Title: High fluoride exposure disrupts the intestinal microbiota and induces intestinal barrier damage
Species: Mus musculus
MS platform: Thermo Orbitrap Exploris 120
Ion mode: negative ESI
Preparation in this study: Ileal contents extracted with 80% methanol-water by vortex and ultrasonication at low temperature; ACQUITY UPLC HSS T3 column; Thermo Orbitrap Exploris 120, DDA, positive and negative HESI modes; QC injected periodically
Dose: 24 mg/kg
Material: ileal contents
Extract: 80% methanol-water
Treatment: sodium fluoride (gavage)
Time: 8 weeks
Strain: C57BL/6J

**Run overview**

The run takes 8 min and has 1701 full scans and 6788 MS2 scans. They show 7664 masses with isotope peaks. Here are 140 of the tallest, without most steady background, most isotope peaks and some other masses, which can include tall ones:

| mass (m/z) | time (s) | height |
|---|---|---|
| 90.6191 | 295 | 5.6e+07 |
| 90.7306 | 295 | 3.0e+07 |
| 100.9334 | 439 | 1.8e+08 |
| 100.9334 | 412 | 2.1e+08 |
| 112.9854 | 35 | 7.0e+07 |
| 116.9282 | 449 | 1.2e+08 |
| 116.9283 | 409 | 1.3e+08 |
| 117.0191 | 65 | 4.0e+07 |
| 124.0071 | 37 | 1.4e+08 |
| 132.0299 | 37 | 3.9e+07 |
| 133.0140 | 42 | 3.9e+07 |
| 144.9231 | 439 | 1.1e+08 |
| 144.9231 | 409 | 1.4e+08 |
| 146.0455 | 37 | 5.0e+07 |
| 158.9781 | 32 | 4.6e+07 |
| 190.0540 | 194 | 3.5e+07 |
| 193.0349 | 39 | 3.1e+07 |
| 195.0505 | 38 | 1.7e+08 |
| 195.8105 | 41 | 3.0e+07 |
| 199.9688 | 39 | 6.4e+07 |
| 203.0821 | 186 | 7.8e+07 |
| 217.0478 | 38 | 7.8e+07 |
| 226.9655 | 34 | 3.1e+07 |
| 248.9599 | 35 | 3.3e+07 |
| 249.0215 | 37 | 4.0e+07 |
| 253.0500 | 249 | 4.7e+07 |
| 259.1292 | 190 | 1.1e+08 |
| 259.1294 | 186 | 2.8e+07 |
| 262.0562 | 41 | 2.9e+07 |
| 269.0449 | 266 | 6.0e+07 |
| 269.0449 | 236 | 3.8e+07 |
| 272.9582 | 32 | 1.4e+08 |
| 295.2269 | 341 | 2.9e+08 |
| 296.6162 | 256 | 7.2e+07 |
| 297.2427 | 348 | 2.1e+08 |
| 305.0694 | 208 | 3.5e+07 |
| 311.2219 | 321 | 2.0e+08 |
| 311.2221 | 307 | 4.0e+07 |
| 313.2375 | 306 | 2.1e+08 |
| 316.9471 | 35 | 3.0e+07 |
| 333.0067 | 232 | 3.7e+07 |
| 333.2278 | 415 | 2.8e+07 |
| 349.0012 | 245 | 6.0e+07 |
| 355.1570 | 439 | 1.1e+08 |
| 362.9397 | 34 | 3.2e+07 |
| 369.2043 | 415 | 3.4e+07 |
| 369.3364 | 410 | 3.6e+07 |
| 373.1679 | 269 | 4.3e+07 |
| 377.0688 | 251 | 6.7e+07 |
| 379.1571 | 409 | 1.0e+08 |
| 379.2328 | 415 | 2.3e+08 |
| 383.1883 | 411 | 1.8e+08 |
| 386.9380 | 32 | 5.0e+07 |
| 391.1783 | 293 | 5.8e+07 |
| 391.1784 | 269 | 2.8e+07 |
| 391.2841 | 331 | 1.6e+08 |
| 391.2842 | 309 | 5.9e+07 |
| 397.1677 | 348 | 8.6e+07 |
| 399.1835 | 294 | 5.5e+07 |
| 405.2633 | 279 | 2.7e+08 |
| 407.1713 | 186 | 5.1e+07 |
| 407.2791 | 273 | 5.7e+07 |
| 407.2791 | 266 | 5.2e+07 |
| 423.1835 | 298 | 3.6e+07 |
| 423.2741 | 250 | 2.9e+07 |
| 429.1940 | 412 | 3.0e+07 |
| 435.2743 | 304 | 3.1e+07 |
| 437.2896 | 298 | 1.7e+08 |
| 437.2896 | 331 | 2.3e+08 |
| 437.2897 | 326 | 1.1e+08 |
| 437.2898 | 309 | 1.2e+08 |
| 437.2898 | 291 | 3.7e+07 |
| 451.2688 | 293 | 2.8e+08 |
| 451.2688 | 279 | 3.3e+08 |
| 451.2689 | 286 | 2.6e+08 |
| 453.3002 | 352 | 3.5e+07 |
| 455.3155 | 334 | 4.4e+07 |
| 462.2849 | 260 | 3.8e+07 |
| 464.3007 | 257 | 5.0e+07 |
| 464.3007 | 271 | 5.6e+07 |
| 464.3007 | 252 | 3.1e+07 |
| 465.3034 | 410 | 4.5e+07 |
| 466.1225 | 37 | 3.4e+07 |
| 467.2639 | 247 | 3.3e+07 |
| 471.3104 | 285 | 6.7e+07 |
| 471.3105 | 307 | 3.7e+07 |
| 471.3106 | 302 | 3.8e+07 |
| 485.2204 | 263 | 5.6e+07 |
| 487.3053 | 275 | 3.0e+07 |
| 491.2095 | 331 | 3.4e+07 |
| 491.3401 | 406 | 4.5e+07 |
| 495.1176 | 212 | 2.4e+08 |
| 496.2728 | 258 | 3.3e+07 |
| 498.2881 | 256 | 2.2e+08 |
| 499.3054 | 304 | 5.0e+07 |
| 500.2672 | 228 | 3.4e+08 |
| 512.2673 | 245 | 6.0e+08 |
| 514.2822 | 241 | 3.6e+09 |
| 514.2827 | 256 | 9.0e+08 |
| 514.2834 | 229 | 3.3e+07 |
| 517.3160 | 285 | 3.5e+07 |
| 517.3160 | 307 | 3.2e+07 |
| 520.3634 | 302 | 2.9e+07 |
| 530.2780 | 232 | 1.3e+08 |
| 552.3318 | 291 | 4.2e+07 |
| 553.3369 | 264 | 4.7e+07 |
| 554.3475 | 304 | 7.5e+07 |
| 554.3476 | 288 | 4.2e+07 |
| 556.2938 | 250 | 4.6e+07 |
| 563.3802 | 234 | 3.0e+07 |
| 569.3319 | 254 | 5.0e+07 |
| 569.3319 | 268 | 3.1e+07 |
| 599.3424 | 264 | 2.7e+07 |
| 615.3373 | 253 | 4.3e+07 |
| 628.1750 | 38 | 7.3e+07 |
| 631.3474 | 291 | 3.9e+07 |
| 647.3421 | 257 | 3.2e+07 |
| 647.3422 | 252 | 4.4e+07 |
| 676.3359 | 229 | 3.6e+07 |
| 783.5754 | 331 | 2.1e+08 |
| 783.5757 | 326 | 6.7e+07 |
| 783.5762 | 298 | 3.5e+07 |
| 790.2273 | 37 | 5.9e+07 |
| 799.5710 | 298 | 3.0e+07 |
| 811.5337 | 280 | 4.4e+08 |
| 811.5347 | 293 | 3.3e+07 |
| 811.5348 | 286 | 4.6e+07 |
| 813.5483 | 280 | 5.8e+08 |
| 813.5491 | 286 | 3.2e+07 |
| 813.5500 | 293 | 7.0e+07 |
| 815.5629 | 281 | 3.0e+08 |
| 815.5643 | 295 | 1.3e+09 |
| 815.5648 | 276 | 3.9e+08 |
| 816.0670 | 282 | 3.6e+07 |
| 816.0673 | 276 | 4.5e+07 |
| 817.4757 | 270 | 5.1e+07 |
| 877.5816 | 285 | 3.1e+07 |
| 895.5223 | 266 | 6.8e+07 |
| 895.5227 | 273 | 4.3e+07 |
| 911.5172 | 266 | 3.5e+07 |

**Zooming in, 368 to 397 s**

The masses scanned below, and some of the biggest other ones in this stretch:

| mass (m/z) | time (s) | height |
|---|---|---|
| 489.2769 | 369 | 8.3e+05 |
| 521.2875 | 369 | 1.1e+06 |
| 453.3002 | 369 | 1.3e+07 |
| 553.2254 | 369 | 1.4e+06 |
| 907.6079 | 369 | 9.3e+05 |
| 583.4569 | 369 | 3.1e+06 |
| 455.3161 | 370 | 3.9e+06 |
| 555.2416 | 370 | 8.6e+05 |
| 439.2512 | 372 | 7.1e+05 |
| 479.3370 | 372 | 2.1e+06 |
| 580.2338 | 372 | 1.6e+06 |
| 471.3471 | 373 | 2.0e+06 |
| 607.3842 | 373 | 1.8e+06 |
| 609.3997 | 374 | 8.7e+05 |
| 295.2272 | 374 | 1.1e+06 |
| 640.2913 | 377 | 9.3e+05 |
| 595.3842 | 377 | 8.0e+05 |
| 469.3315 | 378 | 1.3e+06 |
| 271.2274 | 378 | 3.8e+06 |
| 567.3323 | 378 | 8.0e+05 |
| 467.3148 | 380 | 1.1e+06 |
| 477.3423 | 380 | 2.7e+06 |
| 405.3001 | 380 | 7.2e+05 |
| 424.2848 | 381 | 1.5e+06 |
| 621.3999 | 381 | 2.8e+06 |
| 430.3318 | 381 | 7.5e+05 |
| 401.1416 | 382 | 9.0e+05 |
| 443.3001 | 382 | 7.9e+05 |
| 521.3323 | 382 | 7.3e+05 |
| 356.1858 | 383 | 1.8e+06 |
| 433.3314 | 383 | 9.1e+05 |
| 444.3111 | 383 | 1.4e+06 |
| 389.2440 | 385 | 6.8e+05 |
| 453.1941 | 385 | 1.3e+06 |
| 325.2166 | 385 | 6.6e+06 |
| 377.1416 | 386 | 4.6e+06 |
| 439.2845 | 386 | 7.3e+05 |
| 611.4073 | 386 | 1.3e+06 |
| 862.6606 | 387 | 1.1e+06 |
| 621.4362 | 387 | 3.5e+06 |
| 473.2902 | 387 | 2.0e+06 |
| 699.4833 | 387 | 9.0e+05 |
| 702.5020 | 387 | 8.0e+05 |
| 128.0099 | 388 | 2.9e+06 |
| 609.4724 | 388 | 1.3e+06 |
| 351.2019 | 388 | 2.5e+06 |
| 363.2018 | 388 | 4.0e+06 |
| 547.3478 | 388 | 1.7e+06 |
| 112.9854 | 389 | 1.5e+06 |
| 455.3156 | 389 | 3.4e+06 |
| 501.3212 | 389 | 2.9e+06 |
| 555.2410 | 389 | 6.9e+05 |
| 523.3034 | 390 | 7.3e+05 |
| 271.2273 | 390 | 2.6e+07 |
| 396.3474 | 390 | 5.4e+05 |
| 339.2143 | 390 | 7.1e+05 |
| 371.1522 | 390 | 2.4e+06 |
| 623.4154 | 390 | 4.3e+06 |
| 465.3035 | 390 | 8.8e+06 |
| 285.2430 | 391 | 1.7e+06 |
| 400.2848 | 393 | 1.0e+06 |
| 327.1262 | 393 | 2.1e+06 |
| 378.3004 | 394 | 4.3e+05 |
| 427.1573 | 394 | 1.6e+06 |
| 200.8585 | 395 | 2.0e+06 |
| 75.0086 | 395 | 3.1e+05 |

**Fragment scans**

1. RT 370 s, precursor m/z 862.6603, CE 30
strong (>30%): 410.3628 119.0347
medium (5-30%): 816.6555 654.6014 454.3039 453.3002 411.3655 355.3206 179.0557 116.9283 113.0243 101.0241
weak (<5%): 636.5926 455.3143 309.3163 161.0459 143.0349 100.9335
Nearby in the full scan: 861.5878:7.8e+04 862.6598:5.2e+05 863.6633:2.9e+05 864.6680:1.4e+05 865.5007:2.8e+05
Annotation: Ion formula C47H92NO12-; adduct and structure open.
Fragment ions: 816.6555 C46H90NO10- | 654.6014 C40H80NO5- | 636.5926 C40H78NO4- | 453.3002 C29H41O4- | 410.3628 C25H48NO3- | 355.3206 C22H43O3- | 309.3163 C21H41O- | 179.0557 C6H11O6- | 143.0349 C6H7O4- | 119.0347 C4H7O4- | 113.0243 C5H5O3- | 101.0241 C4H5O3-

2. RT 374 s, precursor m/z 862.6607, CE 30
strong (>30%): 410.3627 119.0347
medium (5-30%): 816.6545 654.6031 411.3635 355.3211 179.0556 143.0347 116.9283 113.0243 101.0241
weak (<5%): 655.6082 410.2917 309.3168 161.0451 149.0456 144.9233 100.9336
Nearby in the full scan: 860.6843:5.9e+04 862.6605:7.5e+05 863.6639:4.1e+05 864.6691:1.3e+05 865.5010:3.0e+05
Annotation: Ion formula C47H92NO12-; adduct and structure open.
Fragment ions: 816.6545 C46H90NO10- | 654.6031 C40H80NO5- | 410.3627 C25H48NO3- | 355.3211 C22H43O3- | 179.0556 C6H11O6- | 143.0347 C6H7O4- | 119.0347 C4H7O4- | 113.0243 C5H5O3- | 101.0241 C4H5O3-

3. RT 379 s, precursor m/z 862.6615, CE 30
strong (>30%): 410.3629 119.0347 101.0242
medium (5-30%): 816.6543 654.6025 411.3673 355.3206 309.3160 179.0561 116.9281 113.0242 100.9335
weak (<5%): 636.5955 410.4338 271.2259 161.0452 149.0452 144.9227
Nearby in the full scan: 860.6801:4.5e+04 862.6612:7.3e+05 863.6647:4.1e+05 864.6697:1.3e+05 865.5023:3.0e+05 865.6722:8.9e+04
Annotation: Ion formula C47H92NO12-; adduct and structure open.
Fragment ions: 816.6543 C46H90NO10- | 654.6025 C40H80NO5- | 410.3629 C25H48NO3- | 355.3206 C22H43O3- | 309.3160 C21H41O- | 179.0561 C6H11O6- | 161.0452 C6H9O5- | 119.0347 C4H7O4- | 113.0242 C5H5O3- | 101.0242 C4H5O3-

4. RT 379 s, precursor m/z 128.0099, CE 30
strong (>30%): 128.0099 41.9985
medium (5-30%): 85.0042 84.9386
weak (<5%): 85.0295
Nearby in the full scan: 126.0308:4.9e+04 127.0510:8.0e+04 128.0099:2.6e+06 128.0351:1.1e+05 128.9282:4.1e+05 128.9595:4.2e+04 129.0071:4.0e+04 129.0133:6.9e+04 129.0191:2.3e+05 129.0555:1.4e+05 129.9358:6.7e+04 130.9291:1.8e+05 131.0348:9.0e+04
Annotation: Ion formula C3H2N3O3-; adduct and structure open.
Fragment ions: 128.0099 C3H2N3O3- precursor | 85.0042 C2HN2O2- | 41.9985 CNO-

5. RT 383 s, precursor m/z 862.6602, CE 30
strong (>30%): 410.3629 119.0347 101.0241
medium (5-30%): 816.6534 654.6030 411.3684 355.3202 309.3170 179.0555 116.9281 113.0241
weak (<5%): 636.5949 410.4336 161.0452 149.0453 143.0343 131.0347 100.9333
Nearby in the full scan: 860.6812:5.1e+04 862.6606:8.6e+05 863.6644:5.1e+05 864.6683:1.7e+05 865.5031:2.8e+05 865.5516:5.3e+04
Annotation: Ion formula C47H92NO12-; adduct and structure open.
Fragment ions: 816.6534 C46H90NO10- | 654.6030 C40H80NO5- | 410.3629 C25H48NO3- | 355.3202 C22H43O3- | 179.0555 C6H11O6- | 119.0347 C4H7O4- | 113.0241 C5H5O3- | 101.0241 C4H5O3-

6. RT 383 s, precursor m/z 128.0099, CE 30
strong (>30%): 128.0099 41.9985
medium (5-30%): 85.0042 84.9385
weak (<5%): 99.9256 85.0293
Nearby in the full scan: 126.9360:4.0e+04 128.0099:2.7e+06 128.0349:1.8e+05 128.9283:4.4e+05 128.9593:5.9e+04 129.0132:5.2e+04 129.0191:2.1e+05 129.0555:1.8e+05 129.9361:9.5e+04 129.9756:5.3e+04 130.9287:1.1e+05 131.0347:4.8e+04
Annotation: Ion formula C3H2N3O3-; adduct and structure open.
Fragment ions: 128.0099 C3H2N3O3- precursor | 85.0042 C2HN2O2- | 41.9985 CNO-

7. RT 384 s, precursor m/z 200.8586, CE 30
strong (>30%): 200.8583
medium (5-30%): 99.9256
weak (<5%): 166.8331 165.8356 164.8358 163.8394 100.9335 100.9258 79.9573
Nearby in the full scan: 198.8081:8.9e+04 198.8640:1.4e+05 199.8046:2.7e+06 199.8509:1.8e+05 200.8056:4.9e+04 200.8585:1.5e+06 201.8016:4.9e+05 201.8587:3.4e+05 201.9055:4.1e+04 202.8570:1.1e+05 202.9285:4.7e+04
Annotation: Likely inorganic or metal-containing ion.

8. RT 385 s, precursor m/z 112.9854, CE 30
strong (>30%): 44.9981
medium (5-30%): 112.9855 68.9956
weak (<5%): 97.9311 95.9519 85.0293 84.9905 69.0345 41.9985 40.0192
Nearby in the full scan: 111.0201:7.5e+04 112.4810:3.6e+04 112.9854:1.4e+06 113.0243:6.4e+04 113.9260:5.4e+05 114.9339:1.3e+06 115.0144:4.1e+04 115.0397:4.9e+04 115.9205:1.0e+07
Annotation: Ion formula C2H2NaO4-; adduct and structure open. Another ion of the same compound would help confirm this.
Fragment ions: 112.9855 C2H2NaO4- precursor | 68.9956 CH2NaO2- | 44.9981 CHO2-

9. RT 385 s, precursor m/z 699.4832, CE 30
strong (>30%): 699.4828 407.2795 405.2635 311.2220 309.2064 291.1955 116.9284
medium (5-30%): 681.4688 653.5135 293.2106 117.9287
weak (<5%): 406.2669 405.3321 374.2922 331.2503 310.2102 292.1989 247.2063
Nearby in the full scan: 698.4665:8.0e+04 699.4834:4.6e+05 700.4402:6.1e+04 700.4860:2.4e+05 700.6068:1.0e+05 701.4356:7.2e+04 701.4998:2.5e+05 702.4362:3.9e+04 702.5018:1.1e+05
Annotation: Ion formula probably C42H67O8-.
Fragment ions: 699.4828 C42H67O8- precursor | 407.2795 C24H39O5- | 405.2635 C24H37O5- | 311.2220 C18H31O4- | 309.2064 C18H29O4- | 291.1955 C18H27O3- | 247.2063 C17H27O-

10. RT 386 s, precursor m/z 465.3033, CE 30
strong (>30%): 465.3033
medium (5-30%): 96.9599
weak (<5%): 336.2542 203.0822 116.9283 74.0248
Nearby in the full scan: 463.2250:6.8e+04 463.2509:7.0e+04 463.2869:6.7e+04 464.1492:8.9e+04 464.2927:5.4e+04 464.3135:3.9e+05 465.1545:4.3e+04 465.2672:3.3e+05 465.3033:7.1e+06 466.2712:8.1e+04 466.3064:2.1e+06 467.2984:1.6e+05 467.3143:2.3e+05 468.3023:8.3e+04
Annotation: Tentatively cholesterol sulfate, CC(C)CCCC(C)C1CCC2C3CC=C4CC(OS(=O)(=O)O)CCC4(C)C3CCC12C or a related isomer (C27H46O4S, [M-H]-). Class: Steroids and steroid derivatives.
Fragment ions: 465.3033 C27H45O4S- precursor | 96.9599 HO4S-

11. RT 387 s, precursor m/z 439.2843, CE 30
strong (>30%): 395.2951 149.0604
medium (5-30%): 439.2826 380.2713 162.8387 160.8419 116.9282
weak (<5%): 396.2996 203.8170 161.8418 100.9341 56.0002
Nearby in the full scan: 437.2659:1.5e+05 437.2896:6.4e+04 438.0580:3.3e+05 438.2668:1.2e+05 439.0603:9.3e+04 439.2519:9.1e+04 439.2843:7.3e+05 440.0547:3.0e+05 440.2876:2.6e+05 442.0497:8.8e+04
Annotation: Likely formula C28H40O4 ([M-H]-, ion C28H39O4-). Class: Prenol lipids.
Ranked candidates for C28H40O4 [M-H]-: 13'-carboxy-gamma-tocotrienol, CC(=CCCC(C)=CCCC1(C)CCc2cc(O)c(C)c(C)c2O1)CCC=C(C)C(=O)O: 0.12 | CC(=CCCC(C)=CCCC1(C)CCc2c(C)c(O)cc(C)c2O1)CCC=C(C)C(=O)O: 0.09 | none of these: 0.79
Fragment ions: 439.2826 C28H39O4- precursor | 395.2951 C27H39O2- | 149.0604 C9H9O2-

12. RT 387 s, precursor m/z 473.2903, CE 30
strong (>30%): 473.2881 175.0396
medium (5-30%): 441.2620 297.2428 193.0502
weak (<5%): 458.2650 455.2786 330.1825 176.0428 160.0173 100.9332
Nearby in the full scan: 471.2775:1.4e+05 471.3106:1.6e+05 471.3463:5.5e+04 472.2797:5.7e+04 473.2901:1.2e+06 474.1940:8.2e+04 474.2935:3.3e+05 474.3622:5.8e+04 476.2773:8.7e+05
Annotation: Likely formula C28H42O6 ([M-H]-, ion C28H41O6-). Class: Cinnamic acids and derivatives.
Ranked candidates for C28H42O6 [M-H]-: COc1cc(C=CC(=O)OCCCCCCCCC=CCCCCCCCC(=O)O)ccc1O: 0.52 | COC(=O)C=CCCCCCCCCCCCCCCOC(=O)C=Cc1ccc(O)c(OC)c1: 0.10 | none of these: 0.38
Fragment ions: 473.2881 C28H41O6- precursor | 297.2428 C18H33O3- | 193.0502 C10H9O4- | 175.0396 C10H7O3-

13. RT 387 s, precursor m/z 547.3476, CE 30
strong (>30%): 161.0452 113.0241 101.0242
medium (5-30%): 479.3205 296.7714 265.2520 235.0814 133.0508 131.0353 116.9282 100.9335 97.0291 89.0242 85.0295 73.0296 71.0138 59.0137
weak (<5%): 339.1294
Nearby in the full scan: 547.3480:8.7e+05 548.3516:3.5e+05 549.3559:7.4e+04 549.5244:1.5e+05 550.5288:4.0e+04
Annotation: Ion formula C28H51O10-; adduct and structure open.
Fragment ions: 479.3205 C24H47O9- | 339.1294 C13H23O10- | 235.0814 C9H15O7- | 161.0452 C6H9O5- | 133.0508 C5H9O4- | 131.0353 C5H7O4- | 113.0241 C5H5O3- | 101.0242 C4H5O3- | 97.0291 C5H5O2- | 89.0242 C3H5O3- | 85.0295 C4H5O2- | 73.0296 C3H5O2- | 71.0138 C3H3O2- | 59.0137 C2H3O2-

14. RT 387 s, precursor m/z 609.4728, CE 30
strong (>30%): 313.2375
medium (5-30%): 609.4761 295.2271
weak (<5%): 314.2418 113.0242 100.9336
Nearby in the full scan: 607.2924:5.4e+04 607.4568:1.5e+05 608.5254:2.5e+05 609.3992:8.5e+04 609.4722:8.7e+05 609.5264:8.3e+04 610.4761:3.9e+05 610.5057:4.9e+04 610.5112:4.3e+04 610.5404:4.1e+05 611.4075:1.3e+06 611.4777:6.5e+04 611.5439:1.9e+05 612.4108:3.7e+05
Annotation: Ion formula C36H65O7-; adduct and structure open. Class: Carboxylic acids and derivatives.
Fragment ions: 609.4761 C36H65O7- precursor | 313.2375 C18H33O4- | 295.2271 C18H31O3-

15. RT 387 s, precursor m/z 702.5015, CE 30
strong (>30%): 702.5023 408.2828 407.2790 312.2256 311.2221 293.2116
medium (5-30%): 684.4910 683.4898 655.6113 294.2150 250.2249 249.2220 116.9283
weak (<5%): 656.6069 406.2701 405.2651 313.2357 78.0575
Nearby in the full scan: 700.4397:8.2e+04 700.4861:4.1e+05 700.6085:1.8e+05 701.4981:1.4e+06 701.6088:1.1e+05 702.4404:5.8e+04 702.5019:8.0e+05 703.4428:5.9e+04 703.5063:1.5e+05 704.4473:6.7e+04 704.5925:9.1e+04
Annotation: Likely formula C42H70O8 ([M-H]-, ion C42H69O8-). What was isolated is the M+1 isotope of that ion.

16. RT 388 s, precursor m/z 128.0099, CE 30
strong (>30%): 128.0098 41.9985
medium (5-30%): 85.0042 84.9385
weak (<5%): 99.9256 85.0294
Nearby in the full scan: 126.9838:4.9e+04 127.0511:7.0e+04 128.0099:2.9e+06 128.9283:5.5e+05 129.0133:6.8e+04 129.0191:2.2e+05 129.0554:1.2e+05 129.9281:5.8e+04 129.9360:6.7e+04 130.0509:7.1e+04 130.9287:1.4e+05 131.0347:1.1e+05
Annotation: Ion formula C3H2N3O3-; adduct and structure open.
Fragment ions: 128.0098 C3H2N3O3- precursor | 85.0042 C2HN2O2- | 41.9985 CNO-

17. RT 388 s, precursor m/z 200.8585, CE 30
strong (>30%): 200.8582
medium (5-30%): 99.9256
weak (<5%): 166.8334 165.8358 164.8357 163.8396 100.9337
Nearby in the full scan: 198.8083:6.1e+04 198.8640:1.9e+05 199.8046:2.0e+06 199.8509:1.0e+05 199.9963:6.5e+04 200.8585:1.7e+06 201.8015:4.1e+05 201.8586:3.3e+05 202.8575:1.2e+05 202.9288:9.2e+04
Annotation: Likely inorganic or metal-containing ion.

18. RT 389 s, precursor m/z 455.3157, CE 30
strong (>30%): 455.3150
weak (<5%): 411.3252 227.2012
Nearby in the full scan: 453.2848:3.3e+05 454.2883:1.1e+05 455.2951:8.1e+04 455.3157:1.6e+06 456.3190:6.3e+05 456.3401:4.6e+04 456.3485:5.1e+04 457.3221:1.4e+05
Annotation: Likely formula C29H44O4 ([M-H]-, ion C29H43O4-).
Fragment ions: 455.3150 C29H43O4- precursor | 411.3252 C28H43O2- | 227.2012 C14H27O2-

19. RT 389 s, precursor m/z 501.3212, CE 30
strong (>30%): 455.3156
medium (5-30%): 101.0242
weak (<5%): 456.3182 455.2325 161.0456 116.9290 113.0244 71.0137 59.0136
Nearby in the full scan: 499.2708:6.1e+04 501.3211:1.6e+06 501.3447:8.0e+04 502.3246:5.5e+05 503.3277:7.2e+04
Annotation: Ion formula probably C30H45O6-.
Fragment ions: 455.3156 C29H43O4- | 101.0242 C4H5O3-

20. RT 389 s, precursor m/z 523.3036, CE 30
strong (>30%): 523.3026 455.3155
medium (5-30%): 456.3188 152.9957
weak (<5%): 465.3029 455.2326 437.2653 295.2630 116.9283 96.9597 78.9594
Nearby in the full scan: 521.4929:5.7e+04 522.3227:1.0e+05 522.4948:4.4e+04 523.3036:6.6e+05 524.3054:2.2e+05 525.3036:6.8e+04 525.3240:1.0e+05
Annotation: Appears at about the same time as scan 18, and the two masses fit one molecule, C29H44O4, as [M-H]- there and [M-H+HCOONa]- here. The ion is then C30H44NaO6-.
Fragment ions: 523.3026 C30H44NaO6- precursor | 455.3155 C29H43O4-

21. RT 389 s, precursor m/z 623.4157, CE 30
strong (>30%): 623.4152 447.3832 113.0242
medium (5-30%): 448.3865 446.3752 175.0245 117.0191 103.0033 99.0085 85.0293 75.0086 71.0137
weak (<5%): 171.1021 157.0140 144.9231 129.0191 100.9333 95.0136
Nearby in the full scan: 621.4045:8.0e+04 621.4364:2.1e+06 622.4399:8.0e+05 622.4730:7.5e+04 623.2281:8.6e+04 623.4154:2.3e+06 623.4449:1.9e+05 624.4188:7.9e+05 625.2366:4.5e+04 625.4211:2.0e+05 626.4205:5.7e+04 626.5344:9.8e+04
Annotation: Ion formula C35H59O9-; adduct and structure open. Class: Prenol lipids.
Fragment ions: 623.4152 C35H59O9- precursor | 447.3832 C29H51O3- | 175.0245 C6H7O6- | 129.0191 C5H5O4- | 117.0191 C4H5O4- | 113.0242 C5H5O3- | 103.0033 C3H3O4- | 99.0085 C4H3O3- | 95.0136 C5H3O2- | 85.0293 C4H5O2- | 75.0086 C2H3O3- | 71.0137 C3H3O2-

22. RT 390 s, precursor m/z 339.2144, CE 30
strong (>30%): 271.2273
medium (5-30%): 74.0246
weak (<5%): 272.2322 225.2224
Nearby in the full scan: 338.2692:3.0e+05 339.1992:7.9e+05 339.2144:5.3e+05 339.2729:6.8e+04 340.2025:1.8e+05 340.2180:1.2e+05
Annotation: Ion formula C17H32NaO5-; adduct and structure open. Another ion of the same compound would help confirm this.
Fragment ions: 271.2273 C16H31O3-

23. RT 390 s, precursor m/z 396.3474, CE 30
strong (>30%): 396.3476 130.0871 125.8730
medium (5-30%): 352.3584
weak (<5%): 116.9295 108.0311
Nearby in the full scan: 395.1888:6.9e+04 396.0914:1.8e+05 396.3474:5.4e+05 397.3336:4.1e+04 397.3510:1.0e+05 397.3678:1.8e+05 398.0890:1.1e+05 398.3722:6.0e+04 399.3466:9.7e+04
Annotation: Ion formula C24H46NO3-; adduct and structure open.

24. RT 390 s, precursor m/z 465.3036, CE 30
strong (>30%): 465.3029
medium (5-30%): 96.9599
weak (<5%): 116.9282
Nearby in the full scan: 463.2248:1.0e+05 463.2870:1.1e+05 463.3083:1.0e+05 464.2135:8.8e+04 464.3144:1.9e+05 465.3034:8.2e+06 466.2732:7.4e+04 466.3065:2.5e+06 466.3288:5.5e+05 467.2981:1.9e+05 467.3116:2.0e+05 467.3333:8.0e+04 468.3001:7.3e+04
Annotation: Likely cholesterol sulfate, CC(C)CCCC(C)C1CCC2C3CC=C4CC(OS(=O)(=O)O)CCC4(C)C3CCC12C or a close isomer (C27H46O4S, [M-H]-). Class: Steroids and steroid derivatives.
Ranked candidates for C27H46O4S [M-H]-: cholesterol sulfate, CC(C)CCCC(C)C1CCC2C3CC=C4CC(OS(=O)(=O)O)CCC4(C)C3CCC12C: 0.44 | CC(CCC(C)(C)C)C1CCC2C3CC=C4CC(OS(=O)(=O)O)CCC4(C)C3CCC12C: 0.06 | CC(C)CCCC(C)C1CC2C3CC=C4CC(OS(=O)(=O)O)CCC4(C)C3CCC2(C)C1: 0.03 | none of these: 0.47
Fragment ions: 465.3029 C27H45O4S- precursor | 96.9599 HO4S-

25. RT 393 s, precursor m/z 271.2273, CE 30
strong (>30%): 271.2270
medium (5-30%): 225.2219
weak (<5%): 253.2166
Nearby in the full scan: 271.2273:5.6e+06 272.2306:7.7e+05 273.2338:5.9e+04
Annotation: Ion formula C16H31O3-; adduct and structure open. Class: Fatty Acyls.
Fragment ions: 271.2270 C16H31O3- precursor | 225.2219 C15H29O-

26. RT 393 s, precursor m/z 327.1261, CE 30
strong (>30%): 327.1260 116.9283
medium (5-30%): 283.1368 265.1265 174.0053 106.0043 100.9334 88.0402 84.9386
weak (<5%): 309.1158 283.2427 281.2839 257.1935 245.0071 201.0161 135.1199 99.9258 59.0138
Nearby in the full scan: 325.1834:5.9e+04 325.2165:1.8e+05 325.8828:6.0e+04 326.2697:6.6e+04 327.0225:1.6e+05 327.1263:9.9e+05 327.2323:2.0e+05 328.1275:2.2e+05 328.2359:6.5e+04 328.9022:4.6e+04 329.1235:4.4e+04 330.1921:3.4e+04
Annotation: Probably not a sample metabolite as such: iron adduct ion, FeC15H27O4-.

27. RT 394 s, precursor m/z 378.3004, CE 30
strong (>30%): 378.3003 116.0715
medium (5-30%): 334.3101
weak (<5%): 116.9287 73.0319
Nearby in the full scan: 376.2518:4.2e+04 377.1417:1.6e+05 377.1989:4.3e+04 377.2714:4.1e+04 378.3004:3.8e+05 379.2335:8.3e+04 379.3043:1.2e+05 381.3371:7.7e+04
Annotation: Likely formula C23H41NO3 ([M-H]-, ion C23H40NO3-).
Fragment ions: 378.3003 C23H40NO3- precursor | 334.3101 C22H40NO- | 116.0715 C5H10NO2-

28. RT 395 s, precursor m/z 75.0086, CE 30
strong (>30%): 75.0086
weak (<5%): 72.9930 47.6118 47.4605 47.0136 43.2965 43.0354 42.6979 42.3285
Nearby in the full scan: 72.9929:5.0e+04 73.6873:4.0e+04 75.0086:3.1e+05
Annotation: Ion formula C2H3O3-; adduct and structure open. Possibly formed in the source.

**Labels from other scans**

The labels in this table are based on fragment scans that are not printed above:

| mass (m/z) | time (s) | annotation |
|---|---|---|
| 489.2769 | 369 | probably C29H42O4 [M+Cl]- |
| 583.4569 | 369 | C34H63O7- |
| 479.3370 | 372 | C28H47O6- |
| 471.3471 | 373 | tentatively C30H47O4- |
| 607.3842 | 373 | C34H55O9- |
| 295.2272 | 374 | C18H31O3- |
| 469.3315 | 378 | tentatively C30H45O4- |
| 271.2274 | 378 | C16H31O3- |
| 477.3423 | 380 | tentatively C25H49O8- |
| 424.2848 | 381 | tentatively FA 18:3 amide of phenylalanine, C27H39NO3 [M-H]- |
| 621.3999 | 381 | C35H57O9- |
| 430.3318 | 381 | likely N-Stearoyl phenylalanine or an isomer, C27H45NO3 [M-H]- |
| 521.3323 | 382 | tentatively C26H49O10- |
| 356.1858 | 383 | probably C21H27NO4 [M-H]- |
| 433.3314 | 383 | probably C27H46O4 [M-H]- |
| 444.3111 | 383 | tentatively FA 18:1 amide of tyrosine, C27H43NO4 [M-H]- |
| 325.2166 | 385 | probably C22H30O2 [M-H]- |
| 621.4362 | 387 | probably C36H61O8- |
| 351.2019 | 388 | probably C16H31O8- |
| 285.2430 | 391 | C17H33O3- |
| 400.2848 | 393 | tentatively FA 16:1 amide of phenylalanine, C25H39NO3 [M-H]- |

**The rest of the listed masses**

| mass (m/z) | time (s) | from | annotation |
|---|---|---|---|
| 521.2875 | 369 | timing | probably [M-H+HCOONa]- of the molecule that gives 489.2769 (C29H42O4) |
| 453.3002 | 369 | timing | probably [M-H]- of the molecule that gives 489.2769 (C29H42O4) |
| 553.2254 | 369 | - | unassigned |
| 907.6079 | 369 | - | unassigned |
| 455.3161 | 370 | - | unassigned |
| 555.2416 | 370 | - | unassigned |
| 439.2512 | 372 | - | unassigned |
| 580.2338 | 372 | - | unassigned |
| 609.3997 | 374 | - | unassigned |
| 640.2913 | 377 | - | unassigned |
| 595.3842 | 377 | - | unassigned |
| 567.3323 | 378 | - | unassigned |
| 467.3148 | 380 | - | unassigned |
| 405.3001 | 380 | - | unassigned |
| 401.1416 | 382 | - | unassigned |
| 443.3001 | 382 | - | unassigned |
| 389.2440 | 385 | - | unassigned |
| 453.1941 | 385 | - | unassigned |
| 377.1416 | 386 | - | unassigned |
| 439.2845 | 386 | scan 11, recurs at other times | probably C28H40O4 [M-H]- (perhaps background, or a peak's tail) |
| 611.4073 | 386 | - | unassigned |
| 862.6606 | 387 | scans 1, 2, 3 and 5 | C47H92NO12- |
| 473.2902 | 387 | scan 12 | probably C28H42O6 [M-H]- |
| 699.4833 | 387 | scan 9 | tentatively C42H67O8- |
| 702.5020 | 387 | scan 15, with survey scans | probably an isotope peak of 701.4984 |
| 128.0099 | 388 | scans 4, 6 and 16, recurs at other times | C3H2N3O3- (perhaps background, or a peak's tail) |
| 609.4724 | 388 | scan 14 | C36H65O7- |
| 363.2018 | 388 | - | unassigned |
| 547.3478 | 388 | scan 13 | C28H51O10- |
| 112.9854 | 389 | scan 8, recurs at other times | probably C2H2NaO4- (perhaps background, or a peak's tail) |
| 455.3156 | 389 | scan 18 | probably C29H44O4 [M-H]- |
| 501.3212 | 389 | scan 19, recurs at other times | tentatively C30H45O6- (perhaps background, or a peak's tail) |
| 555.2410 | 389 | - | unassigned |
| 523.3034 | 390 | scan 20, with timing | probably [M-H+HCOONa]- of the molecule that gives 455.3156 (C29H44O4) |
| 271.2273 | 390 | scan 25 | C16H31O3- |
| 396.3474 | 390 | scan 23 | probably C24H46NO3- |
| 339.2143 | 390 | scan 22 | probably C17H32NaO5- |
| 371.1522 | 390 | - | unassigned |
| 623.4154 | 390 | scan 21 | C35H59O9- |
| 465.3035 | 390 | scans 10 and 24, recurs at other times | likely cholesterol sulfate or an isomer, C27H46O4S [M-H]- (perhaps background, or a peak's tail) |
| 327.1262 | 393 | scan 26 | probably an iron adduct ion |
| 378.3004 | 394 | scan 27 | probably C23H41NO3 [M-H]- |
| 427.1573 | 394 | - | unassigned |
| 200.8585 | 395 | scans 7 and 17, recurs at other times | probably an inorganic or metal-containing ion (perhaps background, or a peak's tail) |
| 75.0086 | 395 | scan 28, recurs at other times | probably C2H3O3- (perhaps background, or a peak's tail) |

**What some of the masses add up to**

- At 369 s, 3 masses probably come from one molecule, C29H42O4: 489.2769 [M+Cl]-, 453.3002 [M-H]- and 521.2875 [M-H+HCOONa]-.
- At 389 s, 2 masses probably come from one molecule, C29H44O4: 455.3156 [M-H]- and 523.3034 [M-H+HCOONa]-.